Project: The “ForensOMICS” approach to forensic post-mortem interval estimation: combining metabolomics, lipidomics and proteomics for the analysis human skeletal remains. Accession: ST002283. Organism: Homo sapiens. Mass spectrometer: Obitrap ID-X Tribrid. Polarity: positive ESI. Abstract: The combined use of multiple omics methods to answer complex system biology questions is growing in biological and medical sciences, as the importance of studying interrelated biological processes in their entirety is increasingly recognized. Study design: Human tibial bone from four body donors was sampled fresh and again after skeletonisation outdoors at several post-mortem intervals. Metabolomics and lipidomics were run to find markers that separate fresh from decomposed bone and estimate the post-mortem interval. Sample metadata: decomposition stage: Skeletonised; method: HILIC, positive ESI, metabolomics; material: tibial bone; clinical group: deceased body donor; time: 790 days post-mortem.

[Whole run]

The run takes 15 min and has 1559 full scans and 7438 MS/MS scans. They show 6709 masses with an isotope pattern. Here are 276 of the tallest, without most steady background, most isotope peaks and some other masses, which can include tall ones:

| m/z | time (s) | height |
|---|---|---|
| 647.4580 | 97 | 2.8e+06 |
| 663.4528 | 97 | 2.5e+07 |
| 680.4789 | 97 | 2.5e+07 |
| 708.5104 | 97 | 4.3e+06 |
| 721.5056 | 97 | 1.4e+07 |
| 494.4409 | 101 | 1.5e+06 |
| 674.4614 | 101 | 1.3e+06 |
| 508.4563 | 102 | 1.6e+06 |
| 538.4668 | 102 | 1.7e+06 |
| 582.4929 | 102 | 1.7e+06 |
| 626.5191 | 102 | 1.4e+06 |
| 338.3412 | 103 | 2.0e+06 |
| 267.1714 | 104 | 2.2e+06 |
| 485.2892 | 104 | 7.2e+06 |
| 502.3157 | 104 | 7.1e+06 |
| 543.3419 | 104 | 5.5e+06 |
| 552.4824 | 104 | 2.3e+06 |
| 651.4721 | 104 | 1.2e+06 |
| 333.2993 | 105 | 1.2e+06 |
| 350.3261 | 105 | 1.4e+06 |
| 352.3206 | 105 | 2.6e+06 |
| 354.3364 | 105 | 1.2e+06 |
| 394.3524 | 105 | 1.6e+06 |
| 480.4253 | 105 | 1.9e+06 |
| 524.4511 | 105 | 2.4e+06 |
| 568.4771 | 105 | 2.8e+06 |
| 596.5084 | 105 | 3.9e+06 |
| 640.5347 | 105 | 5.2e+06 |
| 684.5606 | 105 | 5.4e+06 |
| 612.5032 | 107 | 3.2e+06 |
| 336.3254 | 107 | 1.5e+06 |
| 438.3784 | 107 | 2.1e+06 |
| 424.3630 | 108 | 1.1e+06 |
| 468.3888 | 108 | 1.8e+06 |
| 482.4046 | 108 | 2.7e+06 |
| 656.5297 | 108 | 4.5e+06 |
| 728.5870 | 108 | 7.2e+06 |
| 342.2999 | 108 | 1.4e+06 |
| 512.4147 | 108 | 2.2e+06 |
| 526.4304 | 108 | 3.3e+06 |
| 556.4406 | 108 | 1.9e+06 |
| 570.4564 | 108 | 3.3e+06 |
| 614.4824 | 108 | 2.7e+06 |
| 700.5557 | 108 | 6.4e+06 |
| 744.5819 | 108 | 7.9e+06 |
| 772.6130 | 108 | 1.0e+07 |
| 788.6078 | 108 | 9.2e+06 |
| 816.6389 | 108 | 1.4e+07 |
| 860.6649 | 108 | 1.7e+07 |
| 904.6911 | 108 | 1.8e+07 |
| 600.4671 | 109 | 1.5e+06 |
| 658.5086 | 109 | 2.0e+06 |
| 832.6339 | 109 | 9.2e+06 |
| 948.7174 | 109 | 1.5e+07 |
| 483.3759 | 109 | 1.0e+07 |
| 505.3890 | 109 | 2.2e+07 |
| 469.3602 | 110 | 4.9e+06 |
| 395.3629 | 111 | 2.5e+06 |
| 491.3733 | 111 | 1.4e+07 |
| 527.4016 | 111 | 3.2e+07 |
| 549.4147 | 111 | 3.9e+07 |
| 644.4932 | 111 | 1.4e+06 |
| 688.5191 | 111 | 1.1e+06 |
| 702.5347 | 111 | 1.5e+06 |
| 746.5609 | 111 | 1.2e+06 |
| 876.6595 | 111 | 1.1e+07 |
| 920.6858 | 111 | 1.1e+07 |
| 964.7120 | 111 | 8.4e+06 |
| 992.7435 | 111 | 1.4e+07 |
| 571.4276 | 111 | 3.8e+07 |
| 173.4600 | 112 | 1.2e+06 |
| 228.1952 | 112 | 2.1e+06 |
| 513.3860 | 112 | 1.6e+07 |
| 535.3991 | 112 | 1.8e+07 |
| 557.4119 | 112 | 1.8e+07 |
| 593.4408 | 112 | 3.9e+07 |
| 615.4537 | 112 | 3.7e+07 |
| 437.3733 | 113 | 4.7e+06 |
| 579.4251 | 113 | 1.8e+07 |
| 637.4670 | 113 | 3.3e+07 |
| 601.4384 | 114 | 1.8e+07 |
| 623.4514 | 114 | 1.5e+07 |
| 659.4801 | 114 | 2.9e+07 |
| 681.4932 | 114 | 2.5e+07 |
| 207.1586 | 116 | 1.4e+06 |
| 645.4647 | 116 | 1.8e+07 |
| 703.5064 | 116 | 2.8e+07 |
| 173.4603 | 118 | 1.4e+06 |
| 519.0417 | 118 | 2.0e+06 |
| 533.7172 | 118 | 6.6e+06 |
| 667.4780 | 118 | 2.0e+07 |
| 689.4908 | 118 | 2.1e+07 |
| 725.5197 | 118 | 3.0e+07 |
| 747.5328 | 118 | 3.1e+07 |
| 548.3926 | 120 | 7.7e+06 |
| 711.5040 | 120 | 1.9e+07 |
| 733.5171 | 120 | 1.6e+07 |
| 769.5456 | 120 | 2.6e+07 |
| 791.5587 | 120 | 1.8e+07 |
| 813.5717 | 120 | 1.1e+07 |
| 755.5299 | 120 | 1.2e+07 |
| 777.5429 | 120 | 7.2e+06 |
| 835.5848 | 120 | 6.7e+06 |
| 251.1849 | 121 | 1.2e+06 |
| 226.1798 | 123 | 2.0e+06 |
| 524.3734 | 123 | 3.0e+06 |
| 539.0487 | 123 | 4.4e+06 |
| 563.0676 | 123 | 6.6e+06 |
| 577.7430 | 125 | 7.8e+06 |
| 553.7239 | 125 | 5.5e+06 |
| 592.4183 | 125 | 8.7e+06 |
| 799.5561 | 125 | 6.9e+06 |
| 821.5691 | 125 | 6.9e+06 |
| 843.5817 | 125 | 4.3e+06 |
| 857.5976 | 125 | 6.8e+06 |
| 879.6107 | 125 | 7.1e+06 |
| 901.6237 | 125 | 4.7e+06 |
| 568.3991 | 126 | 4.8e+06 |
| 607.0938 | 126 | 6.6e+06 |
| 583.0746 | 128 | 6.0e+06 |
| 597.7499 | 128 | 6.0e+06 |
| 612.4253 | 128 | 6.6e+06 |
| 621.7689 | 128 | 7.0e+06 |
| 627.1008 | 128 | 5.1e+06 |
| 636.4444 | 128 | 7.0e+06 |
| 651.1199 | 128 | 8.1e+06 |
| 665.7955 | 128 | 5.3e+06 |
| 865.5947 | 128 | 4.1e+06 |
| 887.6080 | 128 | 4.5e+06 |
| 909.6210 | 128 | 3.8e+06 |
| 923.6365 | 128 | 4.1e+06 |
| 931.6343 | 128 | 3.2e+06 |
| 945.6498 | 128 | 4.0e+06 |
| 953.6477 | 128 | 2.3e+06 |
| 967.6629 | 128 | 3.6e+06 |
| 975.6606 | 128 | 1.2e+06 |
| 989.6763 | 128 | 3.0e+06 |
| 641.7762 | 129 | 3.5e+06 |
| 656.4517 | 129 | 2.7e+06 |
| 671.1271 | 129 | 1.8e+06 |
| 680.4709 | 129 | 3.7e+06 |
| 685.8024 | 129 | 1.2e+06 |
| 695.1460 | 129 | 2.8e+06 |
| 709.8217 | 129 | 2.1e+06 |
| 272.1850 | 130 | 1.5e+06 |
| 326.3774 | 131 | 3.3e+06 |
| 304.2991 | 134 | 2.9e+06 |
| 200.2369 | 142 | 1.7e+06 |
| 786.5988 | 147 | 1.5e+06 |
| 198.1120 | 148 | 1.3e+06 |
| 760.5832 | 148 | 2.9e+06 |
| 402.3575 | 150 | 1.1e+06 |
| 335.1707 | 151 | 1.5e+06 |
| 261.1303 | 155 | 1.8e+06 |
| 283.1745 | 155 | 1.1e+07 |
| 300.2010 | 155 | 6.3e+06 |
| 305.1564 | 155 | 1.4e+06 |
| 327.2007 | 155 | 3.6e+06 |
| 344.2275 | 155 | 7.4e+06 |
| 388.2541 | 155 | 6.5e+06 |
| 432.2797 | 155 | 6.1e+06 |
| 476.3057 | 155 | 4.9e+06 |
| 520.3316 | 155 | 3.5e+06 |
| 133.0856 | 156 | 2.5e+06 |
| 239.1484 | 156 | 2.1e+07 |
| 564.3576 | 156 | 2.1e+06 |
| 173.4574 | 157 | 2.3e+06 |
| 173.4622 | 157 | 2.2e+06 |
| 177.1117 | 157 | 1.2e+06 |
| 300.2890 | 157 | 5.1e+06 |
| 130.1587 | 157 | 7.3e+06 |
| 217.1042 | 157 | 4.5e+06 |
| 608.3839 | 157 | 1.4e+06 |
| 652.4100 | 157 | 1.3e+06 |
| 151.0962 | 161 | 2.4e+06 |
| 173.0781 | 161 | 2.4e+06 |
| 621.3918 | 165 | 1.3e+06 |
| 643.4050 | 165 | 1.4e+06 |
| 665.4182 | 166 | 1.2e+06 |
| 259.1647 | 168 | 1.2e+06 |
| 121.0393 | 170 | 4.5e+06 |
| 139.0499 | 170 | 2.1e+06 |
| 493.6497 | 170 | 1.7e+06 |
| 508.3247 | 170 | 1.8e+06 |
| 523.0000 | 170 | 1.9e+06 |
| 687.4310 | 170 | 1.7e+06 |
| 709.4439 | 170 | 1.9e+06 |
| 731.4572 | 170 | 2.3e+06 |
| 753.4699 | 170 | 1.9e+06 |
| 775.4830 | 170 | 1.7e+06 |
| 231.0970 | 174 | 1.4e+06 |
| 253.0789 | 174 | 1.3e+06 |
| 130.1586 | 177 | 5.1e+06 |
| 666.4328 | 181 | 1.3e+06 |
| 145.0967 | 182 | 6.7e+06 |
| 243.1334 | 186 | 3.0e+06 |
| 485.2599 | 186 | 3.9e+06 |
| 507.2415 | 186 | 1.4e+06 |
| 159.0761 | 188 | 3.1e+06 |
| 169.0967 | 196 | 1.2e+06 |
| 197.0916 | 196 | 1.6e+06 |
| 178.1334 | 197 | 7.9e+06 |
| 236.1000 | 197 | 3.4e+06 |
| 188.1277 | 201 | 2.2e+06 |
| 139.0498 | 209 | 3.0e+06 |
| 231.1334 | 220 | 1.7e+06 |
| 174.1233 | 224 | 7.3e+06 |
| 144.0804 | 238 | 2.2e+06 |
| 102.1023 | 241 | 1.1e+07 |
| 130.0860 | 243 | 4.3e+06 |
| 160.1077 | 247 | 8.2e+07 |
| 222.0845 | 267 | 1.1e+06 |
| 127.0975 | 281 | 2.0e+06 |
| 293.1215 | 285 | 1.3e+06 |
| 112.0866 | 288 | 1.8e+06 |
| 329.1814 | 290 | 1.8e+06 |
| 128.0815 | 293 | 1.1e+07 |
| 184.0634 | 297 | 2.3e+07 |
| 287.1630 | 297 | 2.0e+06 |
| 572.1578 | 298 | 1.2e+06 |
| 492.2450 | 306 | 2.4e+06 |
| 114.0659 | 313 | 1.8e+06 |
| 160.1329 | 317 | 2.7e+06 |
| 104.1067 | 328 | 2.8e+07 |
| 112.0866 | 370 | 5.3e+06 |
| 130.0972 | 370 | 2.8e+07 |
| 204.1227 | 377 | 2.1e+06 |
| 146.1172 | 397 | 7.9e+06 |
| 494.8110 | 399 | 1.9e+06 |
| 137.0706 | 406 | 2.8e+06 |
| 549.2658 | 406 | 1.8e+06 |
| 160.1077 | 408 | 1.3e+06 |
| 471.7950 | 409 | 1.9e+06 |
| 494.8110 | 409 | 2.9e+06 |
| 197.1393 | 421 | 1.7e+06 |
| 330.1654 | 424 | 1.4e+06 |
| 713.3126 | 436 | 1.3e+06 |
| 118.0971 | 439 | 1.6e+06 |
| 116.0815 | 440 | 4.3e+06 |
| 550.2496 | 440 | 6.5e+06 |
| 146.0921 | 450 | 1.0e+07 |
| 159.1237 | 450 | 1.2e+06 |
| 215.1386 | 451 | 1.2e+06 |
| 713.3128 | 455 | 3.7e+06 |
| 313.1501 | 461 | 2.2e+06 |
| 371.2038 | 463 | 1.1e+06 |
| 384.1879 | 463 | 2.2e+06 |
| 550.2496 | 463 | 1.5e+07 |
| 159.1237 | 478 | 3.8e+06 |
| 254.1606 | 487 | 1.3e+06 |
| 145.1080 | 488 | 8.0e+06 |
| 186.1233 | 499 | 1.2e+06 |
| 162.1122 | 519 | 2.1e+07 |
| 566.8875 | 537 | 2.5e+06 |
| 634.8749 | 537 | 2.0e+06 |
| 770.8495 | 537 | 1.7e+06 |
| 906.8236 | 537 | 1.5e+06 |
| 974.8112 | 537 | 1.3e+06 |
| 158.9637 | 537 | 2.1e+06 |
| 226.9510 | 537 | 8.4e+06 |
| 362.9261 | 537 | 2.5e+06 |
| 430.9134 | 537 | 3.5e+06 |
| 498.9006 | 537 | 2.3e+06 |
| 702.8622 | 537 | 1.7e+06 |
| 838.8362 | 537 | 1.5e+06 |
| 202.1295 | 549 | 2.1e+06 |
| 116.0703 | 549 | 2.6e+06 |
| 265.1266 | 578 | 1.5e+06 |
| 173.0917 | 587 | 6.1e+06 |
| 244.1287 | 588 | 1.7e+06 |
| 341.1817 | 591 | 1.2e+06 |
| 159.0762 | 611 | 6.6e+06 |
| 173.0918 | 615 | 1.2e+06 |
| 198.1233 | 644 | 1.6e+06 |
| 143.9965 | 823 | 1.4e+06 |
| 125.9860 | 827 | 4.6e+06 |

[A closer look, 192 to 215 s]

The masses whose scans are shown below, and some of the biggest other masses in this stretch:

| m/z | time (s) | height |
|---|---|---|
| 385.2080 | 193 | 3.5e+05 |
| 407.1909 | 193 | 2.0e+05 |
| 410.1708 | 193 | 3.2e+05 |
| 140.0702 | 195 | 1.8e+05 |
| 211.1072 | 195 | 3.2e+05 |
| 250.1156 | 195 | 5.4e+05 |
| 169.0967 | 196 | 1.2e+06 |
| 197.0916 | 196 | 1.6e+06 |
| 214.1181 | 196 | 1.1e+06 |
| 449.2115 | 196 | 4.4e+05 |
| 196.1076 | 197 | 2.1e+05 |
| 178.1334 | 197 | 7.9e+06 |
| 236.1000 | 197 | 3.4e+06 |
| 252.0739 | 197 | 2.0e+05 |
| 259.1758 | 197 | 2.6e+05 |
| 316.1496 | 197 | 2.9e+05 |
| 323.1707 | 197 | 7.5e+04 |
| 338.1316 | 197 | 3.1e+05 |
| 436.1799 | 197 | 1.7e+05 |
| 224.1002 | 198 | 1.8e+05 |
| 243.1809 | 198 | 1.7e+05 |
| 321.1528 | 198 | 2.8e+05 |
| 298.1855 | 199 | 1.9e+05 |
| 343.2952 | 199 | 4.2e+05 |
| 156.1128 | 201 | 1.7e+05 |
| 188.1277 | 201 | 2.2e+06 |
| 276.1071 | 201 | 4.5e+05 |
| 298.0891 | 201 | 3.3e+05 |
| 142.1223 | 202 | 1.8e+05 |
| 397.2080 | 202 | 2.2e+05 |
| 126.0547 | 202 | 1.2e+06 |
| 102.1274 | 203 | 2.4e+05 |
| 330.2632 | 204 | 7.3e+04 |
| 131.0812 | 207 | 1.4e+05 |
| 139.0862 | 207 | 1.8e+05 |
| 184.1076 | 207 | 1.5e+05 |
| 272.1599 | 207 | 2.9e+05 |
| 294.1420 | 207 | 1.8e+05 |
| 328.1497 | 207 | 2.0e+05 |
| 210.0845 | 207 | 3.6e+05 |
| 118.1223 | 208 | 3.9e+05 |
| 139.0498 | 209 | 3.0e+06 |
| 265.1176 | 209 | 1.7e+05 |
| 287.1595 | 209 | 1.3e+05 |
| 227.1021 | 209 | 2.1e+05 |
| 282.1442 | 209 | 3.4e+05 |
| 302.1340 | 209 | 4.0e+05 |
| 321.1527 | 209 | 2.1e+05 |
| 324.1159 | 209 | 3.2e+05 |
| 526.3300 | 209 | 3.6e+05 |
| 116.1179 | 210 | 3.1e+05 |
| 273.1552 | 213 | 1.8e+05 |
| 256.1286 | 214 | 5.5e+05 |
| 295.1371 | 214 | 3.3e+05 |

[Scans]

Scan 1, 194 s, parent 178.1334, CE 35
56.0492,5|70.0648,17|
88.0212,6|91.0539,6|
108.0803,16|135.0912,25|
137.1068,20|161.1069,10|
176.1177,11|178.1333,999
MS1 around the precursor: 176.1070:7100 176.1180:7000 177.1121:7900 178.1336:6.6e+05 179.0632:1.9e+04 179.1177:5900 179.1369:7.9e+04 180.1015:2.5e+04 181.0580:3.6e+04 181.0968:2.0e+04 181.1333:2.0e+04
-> Composition C10H16N3+; not identified further. Confidence 1.00.
Annotated peaks: m/z 56.0492 C3H6N+; m/z 70.0648 C4H8N+; m/z 91.0539 C7H7+; m/z 108.0803 C7H10N+; m/z 135.0912 C8H11N2+; m/z 137.1068 C8H13N2+; m/z 161.1069 C10H13N2+; m/z 178.1333 precursor

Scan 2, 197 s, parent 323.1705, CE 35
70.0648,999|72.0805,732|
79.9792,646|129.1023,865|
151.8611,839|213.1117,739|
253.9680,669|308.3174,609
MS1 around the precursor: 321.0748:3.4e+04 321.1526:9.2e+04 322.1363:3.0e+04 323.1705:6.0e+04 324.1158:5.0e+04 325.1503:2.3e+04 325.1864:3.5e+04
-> Best ion formula, uncertain: C15H23N4O4+. This ion alone may not settle the call. Confidence 0.70.
Annotated peaks: m/z 70.0648 C4H8N+; m/z 72.0805 C4H10N+; m/z 129.1023 C6H13N2O+

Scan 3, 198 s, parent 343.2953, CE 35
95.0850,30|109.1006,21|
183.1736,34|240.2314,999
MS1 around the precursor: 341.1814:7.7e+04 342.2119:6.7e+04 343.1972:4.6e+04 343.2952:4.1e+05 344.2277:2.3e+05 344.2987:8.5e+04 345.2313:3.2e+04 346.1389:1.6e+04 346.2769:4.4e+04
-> Composition C19H39N2O3+; not identified further. Confidence 1.00. Class: Carboxylic acids and derivatives.
Annotated peaks: m/z 240.2314 C15H30NO+

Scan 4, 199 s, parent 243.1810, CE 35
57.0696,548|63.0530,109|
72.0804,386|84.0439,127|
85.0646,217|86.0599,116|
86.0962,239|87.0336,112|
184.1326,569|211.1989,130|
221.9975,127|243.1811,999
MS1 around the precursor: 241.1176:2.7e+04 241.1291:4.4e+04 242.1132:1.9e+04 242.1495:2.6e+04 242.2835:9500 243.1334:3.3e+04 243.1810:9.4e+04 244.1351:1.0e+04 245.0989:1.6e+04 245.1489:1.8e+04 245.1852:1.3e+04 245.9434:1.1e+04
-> Formula candidates: C11H23N4O2+ 0.76. Top candidate: [M+H]+ of C11H22N4O2. Assuming C11H23N4O2+: peaks explained: 184.1326 C10H18NO2+, 86.0962 C5H12N+, 86.0599 C4H8NO+, 85.0646 C5H9O+, 84.0439 C4H6NO+, 72.0804 C4H10N+, 57.0696 C4H9+. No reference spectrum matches.

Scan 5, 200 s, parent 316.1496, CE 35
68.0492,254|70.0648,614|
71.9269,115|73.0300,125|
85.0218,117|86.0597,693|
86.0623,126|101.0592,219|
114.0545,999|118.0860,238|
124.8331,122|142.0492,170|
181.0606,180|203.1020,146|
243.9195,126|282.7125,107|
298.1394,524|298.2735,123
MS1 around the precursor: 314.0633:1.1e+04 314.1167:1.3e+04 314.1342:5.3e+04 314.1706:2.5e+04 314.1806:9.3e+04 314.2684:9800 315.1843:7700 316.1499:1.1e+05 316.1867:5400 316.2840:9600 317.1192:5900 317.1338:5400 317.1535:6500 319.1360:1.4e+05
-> C13H22N3O6+; most likely C13H21N3O6 as [M+H]+. No structure assigned. Confidence 0.95.
Annotated peaks: m/z 68.0492 C4H6N+; m/z 70.0648 C4H8N+; m/z 86.0597 C4H8NO+; m/z 101.0592 C5H9O2+; m/z 114.0545 C5H8NO2+; m/z 118.0860 C5H12NO2+; m/z 142.0492 C6H8NO3+; m/z 181.0606 C8H9N2O3+; m/z 203.1020 C8H15N2O4+; m/z 298.1394 C13H20N3O5+

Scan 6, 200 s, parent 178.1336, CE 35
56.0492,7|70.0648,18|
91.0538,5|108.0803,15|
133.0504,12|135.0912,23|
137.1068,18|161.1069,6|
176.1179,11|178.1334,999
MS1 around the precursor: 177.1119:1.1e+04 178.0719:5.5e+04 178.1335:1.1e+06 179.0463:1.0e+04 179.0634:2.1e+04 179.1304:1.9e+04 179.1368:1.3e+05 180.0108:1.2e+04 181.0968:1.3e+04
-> Composition C10H16N3+; not identified further. Confidence 1.00.
Annotated peaks: m/z 56.0492 C3H6N+; m/z 70.0648 C4H8N+; m/z 91.0538 C7H7+; m/z 108.0803 C7H10N+; m/z 135.0912 C8H11N2+; m/z 137.1068 C8H13N2+; m/z 161.1069 C10H13N2+; m/z 178.1334 precursor

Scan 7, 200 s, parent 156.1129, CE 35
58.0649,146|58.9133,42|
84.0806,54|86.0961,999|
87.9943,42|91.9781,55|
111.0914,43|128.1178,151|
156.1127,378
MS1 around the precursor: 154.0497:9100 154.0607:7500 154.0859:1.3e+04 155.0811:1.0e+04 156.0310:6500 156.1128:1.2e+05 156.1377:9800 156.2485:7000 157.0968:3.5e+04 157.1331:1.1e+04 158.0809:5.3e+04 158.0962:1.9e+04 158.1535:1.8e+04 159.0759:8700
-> C7H14N3O+; most likely C7H13N3O as [M+H]+. No structure assigned. Confidence 0.94.
Ranked candidates for C7H13N3O [M+H]+: 2-amino-4-butan-2-yl-1,4-dihydroimidazol-5-one, CCC(C)C1N=C(N)NC1=O, p=12%; none of these, p=88%
Annotated peaks: m/z 58.0649 C3H8N+; m/z 84.0806 C5H10N+; m/z 86.0961 C5H12N+; m/z 111.0914 C6H11N2+; m/z 128.1178 C6H14N3+; m/z 156.1127 precursor

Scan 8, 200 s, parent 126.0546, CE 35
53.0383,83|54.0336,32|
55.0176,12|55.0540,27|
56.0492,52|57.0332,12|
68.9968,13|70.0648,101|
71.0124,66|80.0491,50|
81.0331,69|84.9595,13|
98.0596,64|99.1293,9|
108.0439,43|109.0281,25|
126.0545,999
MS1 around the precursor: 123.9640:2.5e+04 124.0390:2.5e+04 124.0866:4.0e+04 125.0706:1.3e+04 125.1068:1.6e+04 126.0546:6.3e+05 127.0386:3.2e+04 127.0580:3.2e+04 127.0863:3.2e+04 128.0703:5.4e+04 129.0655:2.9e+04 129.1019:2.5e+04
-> Composition C6H8NO2+; not identified further. Confidence 1.00.
Annotated peaks: m/z 53.0383 C4H5+; m/z 54.0336 C3H4N+; m/z 55.0176 C3H3O+; m/z 55.0540 C4H7+; m/z 56.0492 C3H6N+; m/z 57.0332 C3H5O+; m/z 68.9968 C3HO2+; m/z 70.0648 C4H8N+; m/z 71.0124 C3H3O2+; m/z 80.0491 C5H6N+; m/z 81.0331 C5H5O+; m/z 98.0596 C5H8NO+; m/z 108.0439 C6H6NO+; m/z 109.0281 C6H5O2+; m/z 126.0545 precursor

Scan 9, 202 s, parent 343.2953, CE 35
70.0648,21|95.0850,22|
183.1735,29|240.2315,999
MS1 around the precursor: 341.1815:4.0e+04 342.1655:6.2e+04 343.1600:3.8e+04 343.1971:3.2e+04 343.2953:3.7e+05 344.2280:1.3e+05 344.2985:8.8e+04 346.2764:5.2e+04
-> Lauramidopropyl betaine, C19H39N2O3, [M]+, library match (level 2). SMILES CCCCCCCCCCCC(=O)NCCC[N+](C)(C)CC(=O)O Branching and double-bond position are not determined by this spectrum. Belongs to Organic acids and derivatives > Carboxylic acids and derivatives.
Annotated peaks: m/z 95.0850 C7H11+; m/z 240.2315 C15H30NO+

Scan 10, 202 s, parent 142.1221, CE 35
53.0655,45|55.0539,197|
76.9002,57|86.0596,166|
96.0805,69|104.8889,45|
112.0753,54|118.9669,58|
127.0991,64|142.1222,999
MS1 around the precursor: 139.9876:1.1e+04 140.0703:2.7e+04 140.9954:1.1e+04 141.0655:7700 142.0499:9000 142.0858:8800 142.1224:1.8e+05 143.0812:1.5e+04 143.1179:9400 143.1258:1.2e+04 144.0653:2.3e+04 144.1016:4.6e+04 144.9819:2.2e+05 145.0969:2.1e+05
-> Composition C8H16NO+; not identified further. Possibly formed in the source. Confidence 0.99.
Annotated peaks: m/z 55.0539 C4H7+; m/z 86.0596 C4H8NO+; m/z 96.0805 C6H10N+; m/z 112.0753 C6H10NO+; m/z 142.1222 precursor

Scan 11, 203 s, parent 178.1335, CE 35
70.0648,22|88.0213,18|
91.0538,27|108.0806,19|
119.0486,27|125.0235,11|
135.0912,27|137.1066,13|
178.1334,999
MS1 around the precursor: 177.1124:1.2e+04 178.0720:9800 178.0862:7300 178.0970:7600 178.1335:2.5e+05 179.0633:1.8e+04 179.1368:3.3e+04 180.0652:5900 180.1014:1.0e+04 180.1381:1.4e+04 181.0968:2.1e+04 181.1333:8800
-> Composition C10H16N3+; not identified further. Confidence 0.99.
Annotated peaks: m/z 70.0648 C4H8N+; m/z 91.0538 C7H7+; m/z 108.0806 C7H10N+; m/z 135.0912 C8H11N2+; m/z 137.1066 C8H13N2+; m/z 178.1334 precursor

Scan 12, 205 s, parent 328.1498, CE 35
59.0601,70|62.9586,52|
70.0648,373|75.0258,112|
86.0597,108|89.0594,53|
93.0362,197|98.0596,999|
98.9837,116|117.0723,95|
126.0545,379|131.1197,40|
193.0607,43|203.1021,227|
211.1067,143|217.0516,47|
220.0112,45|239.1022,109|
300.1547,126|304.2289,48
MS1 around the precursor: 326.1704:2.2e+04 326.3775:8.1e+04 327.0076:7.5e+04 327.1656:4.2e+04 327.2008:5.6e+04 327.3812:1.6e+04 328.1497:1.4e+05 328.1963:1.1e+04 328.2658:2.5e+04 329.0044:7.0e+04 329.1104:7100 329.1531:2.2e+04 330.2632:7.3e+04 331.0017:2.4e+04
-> C14H22N3O6+; most likely C14H21N3O6 as [M+H]+. No structure assigned. Confidence 0.98.
Ranked candidates for C14H21N3O6 [M+H]+: CC(NC(=O)C1CC(O)CN1C(=O)C1CCCN1C=O)C(=O)O (in silico), p=22%; none of these, p=78%
Annotated peaks: m/z 59.0601 C2H7N2+; m/z 70.0648 C4H8N+; m/z 86.0597 C4H8NO+; m/z 89.0594 C4H9O2+; m/z 98.0596 C5H8NO+; m/z 126.0545 C6H8NO2+; m/z 193.0607 C9H9N2O3+; m/z 203.1021 C8H15N2O4+; m/z 211.1067 C10H15N2O3+; m/z 239.1022 C11H15N2O4+; m/z 300.1547 C13H22N3O5+

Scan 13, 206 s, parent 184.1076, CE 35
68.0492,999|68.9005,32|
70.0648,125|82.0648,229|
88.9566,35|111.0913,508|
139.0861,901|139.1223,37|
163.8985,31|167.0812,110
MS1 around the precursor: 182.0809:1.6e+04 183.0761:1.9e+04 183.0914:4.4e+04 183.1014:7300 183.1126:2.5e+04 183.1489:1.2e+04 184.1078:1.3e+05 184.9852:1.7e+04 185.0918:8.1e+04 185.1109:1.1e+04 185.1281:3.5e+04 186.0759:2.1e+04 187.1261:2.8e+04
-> C8H14N3O2+; most likely C8H13N3O2 as [M+H]+. No structure assigned. Confidence 0.97. Class: Carboxylic acids and derivatives.
Annotated peaks: m/z 68.0492 C4H6N+; m/z 70.0648 C4H8N+; m/z 82.0648 C5H8N+; m/z 111.0913 C6H11N2+; m/z 139.0861 C7H11N2O+; m/z 167.0812 C8H11N2O2+

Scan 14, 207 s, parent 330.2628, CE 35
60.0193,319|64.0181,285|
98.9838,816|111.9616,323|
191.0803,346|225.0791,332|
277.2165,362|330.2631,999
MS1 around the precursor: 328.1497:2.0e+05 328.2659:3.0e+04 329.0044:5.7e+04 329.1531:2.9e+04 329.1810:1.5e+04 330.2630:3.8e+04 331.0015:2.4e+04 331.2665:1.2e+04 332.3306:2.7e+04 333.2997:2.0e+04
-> Composition C18H36NO4+; not identified further. This scan alone may not settle the call.

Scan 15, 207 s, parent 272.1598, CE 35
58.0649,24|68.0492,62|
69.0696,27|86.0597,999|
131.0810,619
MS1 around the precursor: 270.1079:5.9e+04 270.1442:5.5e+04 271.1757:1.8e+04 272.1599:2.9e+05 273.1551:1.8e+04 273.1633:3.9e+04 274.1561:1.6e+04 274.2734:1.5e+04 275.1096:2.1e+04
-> C12H22N3O4+; most likely C12H21N3O4 as [M+H]+. No structure assigned. Confidence 1.00. Class: Carboxylic acids and derivatives.
Annotated peaks: m/z 68.0492 C4H6N+; m/z 86.0597 C4H8NO+; m/z 131.0810 C5H11N2O2+

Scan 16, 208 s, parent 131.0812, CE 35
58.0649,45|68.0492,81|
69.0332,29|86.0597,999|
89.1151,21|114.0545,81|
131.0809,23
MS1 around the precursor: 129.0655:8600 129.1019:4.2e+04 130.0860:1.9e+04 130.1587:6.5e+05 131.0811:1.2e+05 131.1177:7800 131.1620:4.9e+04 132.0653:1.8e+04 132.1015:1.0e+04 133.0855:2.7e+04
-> Composition C5H11N2O2+; not identified further. Confidence 1.00. Class: Carboxylic acids and derivatives.
Annotated peaks: m/z 58.0649 C3H8N+; m/z 68.0492 C4H6N+; m/z 86.0597 C4H8NO+; m/z 114.0545 C5H8NO2+; m/z 131.0809 precursor

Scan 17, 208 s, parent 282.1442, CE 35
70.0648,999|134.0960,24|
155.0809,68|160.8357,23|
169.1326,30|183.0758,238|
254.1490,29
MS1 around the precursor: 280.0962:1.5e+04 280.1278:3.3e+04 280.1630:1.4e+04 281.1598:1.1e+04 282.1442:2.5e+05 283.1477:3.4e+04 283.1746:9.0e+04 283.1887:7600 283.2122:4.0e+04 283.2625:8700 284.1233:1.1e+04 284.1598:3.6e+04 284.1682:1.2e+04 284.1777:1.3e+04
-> Best ion formula, uncertain: C13H20N3O4+. Confidence 0.78.
Annotated peaks: m/z 70.0648 C4H8N+; m/z 155.0809 C7H11N2O2+; m/z 183.0758 C8H11N2O3+

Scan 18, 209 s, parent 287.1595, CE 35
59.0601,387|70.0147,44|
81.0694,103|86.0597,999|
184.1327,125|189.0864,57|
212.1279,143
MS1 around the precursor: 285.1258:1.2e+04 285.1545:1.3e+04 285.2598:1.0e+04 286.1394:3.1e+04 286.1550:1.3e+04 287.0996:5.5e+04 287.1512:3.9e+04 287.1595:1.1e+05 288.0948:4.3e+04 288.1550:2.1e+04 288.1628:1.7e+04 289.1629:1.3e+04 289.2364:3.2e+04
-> Composition C13H23N2O5+; not identified further. Confidence 0.91.
Ranked candidates for C13H22N2O5 [M+H]+: CC(C)(C)CC(=O)N1CCOCC1C(=O)NCC(=O)O, p=20%; none of these, p=80%
Annotated peaks: m/z 59.0601 C2H7N2+; m/z 81.0694 C6H9+; m/z 86.0597 C4H8NO+; m/z 184.1327 C10H18NO2+; m/z 189.0864 C7H13N2O4+; m/z 212.1279 C11H18NO3+

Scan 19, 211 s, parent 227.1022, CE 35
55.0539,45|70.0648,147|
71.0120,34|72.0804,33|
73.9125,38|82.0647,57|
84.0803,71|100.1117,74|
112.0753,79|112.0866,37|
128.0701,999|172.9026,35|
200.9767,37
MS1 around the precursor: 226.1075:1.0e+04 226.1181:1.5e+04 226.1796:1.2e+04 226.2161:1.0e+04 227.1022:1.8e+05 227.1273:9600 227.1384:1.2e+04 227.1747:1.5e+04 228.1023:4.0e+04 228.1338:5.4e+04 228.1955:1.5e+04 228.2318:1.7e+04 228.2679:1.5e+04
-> C10H15N2O4+; most likely C10H14N2O4 as [M+H]+. No structure assigned. Confidence 0.75. Class: Carboxylic acids and derivatives.
Annotated peaks: m/z 55.0539 C4H7+; m/z 70.0648 C4H8N+; m/z 82.0647 C5H8N+; m/z 84.0803 C5H10N+; m/z 112.0753 C6H10NO+; m/z 128.0701 C6H10NO2+

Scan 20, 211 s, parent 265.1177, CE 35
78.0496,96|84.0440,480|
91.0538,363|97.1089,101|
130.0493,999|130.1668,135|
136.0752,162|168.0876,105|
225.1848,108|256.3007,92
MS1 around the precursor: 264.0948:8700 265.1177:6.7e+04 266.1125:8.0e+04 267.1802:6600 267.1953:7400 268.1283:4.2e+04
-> Likely Phenylacetylglutamine, NC(=O)CCC(NC(=O)Cc1ccccc1)C(=O)O (C13H16N2O4, [M+H]+). Confidence 0.72. Class: Carboxylic acids and derivatives.
Ranked candidates for C13H16N2O4 [M+H]+: Phenylacetylglutamine, NC(=O)CCC(NC(=O)Cc1ccccc1)C(=O)O, p=72%; none of these, p=28%
Annotated peaks: m/z 84.0440 C4H6NO+; m/z 91.0538 C7H7+ benzyl/tropylium; m/z 130.0493 C5H8NO3+ from *C(CCC(N)=O)C(=O)O; m/z 136.0752 C8H10NO+ from *NC(=O)Cc1ccccc1

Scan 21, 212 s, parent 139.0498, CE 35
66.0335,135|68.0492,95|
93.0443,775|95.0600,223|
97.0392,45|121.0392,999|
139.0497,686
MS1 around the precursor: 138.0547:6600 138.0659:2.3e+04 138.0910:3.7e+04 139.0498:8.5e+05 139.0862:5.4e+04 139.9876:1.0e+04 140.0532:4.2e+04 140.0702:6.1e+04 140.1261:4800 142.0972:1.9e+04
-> Urocanic acid, C6H6N2O2, [M+H]+, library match (level 2). SMILES O=C(O)C=Cc1cnc[nH]1. Class: Organoheterocyclic compounds > Azoles.
Annotated peaks: m/z 66.0335 C4H4N+; m/z 68.0492 C4H6N+; m/z 93.0443 C5H5N2+; m/z 95.0600 C5H7N2+; m/z 97.0392 C4H5N2O+; m/z 121.0392 C6H5N2O+; m/z 139.0497 precursor

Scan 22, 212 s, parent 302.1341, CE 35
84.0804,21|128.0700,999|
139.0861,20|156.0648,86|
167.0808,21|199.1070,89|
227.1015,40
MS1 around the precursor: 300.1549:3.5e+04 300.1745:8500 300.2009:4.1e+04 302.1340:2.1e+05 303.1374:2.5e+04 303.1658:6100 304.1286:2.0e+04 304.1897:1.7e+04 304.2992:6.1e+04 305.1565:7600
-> C12H20N3O6+; most likely C12H19N3O6 as [M+H]+. No structure assigned. Confidence 1.00.
Ranked candidates for C12H19N3O6 [M+H]+: COC(=O)N1CCCC1C(=O)NC(C)C(=O)NCC(=O)O (in silico), p=21%; none of these, p=79%
Annotated peaks: m/z 128.0700 C6H10NO2+; m/z 156.0648 C7H10NO3+; m/z 199.1070 C9H15N2O3+

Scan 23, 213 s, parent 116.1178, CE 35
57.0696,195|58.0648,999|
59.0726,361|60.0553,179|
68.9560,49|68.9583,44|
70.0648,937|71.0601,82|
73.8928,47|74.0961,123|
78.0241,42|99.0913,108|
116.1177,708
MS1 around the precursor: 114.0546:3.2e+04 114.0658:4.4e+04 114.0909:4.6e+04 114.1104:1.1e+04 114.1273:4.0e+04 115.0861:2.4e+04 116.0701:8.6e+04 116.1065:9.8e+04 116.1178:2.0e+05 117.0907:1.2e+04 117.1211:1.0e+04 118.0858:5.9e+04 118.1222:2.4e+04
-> Composition C5H14N3+; not identified further. Confidence 0.99.
Annotated peaks: m/z 57.0696 C4H9+; m/z 58.0648 C3H8N+; m/z 70.0648 C4H8N+; m/z 71.0601 C3H7N2+; m/z 74.0961 C4H12N+; m/z 99.0913 C5H11N2+; m/z 116.1177 precursor

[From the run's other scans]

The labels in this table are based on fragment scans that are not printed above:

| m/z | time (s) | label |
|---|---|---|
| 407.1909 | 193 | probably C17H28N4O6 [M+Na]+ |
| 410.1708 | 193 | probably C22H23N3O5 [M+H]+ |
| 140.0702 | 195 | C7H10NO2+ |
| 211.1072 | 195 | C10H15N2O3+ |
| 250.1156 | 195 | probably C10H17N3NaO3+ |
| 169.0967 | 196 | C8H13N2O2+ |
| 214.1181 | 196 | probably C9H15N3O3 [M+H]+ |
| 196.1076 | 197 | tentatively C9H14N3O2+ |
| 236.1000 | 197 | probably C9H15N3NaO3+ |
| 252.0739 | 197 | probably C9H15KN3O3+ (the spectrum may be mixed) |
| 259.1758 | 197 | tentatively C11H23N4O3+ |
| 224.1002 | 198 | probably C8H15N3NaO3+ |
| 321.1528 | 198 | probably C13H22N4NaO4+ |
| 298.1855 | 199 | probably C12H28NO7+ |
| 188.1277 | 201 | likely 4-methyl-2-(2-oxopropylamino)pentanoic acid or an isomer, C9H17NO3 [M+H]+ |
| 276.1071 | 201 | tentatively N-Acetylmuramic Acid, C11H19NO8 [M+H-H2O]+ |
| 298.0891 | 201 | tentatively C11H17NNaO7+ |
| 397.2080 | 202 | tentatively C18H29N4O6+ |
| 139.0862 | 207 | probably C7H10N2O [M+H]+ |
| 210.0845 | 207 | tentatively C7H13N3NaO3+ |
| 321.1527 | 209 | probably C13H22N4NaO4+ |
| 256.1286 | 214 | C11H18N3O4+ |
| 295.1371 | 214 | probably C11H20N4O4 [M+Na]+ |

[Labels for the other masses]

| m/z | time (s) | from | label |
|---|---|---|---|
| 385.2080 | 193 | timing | probably [M+H]+ of the molecule that gives 407.1909 (C17H28N4O6) |
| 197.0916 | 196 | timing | probably [M+H-NH3]+ of the molecule that gives 214.1181 (C9H15N3O3) |
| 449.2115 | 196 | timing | probably [2M+Na]+ of the molecule that gives 214.1181 (C9H15N3O3) |
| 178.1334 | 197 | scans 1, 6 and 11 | C10H16N3+ |
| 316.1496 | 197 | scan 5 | probably C13H21N3O6 [M+H]+ |
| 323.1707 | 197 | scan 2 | tentatively C15H23N4O4+ |
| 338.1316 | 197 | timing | probably [M+Na]+ of the molecule that gives 316.1496 (C13H21N3O6) |
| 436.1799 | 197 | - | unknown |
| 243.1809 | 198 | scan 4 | unknown |
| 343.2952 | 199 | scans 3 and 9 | putatively Lauramidopropyl betaine or an isomer, C19H39N2O3 [M]+, usually a lab contaminant |
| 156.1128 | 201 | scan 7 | probably C7H13N3O [M+H]+ |
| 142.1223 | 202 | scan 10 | C8H16NO+ |
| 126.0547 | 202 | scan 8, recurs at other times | C6H8NO2+ (perhaps background, or a peak's tail) |
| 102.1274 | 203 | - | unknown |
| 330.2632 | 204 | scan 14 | probably C18H36NO4+ |
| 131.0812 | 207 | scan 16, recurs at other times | C5H11N2O2+ (perhaps background, or a peak's tail) |
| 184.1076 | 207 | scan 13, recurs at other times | probably C8H13N3O2 [M+H]+ (perhaps background, or a peak's tail) |
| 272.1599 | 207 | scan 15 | probably C12H21N3O4 [M+H]+ |
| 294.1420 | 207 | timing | probably [M+Na]+ of the molecule that gives 272.1599 (C12H21N3O4) |
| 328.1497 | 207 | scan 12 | probably C14H21N3O6 [M+H]+ |
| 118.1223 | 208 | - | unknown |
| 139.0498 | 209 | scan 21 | putatively Urocanic acid, C6H6N2O2 [M+H]+ |
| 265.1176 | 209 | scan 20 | likely Phenylacetylglutamine, C13H16N2O4 [M+H]+ |
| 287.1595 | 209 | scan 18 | C13H23N2O5+ |
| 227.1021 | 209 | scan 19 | probably C10H14N2O4 [M+H]+ |
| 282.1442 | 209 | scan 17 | tentatively C13H20N3O4+ |
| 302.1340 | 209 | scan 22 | probably C12H19N3O6 [M+H]+ |
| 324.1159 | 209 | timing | probably [M+Na]+ of the molecule that gives 302.1340 (C12H19N3O6) |
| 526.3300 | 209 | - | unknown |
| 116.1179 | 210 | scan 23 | C5H14N3+ |
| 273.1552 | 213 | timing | probably [M+H]+ of the molecule that gives 295.1371 (C11H20N4O4) |

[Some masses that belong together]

- At 193 s, 2 masses probably come from one molecule, C17H28N4O6: 407.1909 [M+Na]+ and 385.2080 [M+H]+.
- At 196 s, 3 masses probably come from one molecule, C9H15N3O3: 214.1181 [M+H]+, 449.2115 [2M+Na]+ and 197.0916 [M+H-NH3]+.
- At 197 s, 2 masses probably come from one molecule, C13H21N3O6: 316.1496 [M+H]+ and 338.1316 [M+Na]+.
- At 207 s, 2 masses probably come from one molecule, C12H21N3O4: 272.1599 [M+H]+ and 294.1420 [M+Na]+.
- At 209 s, 2 masses probably come from one molecule, C12H19N3O6: 302.1340 [M+H]+ and 324.1159 [M+Na]+.
- At 214 s, 2 masses probably come from one molecule, C11H20N4O4: 295.1371 [M+Na]+ and 273.1552 [M+H]+.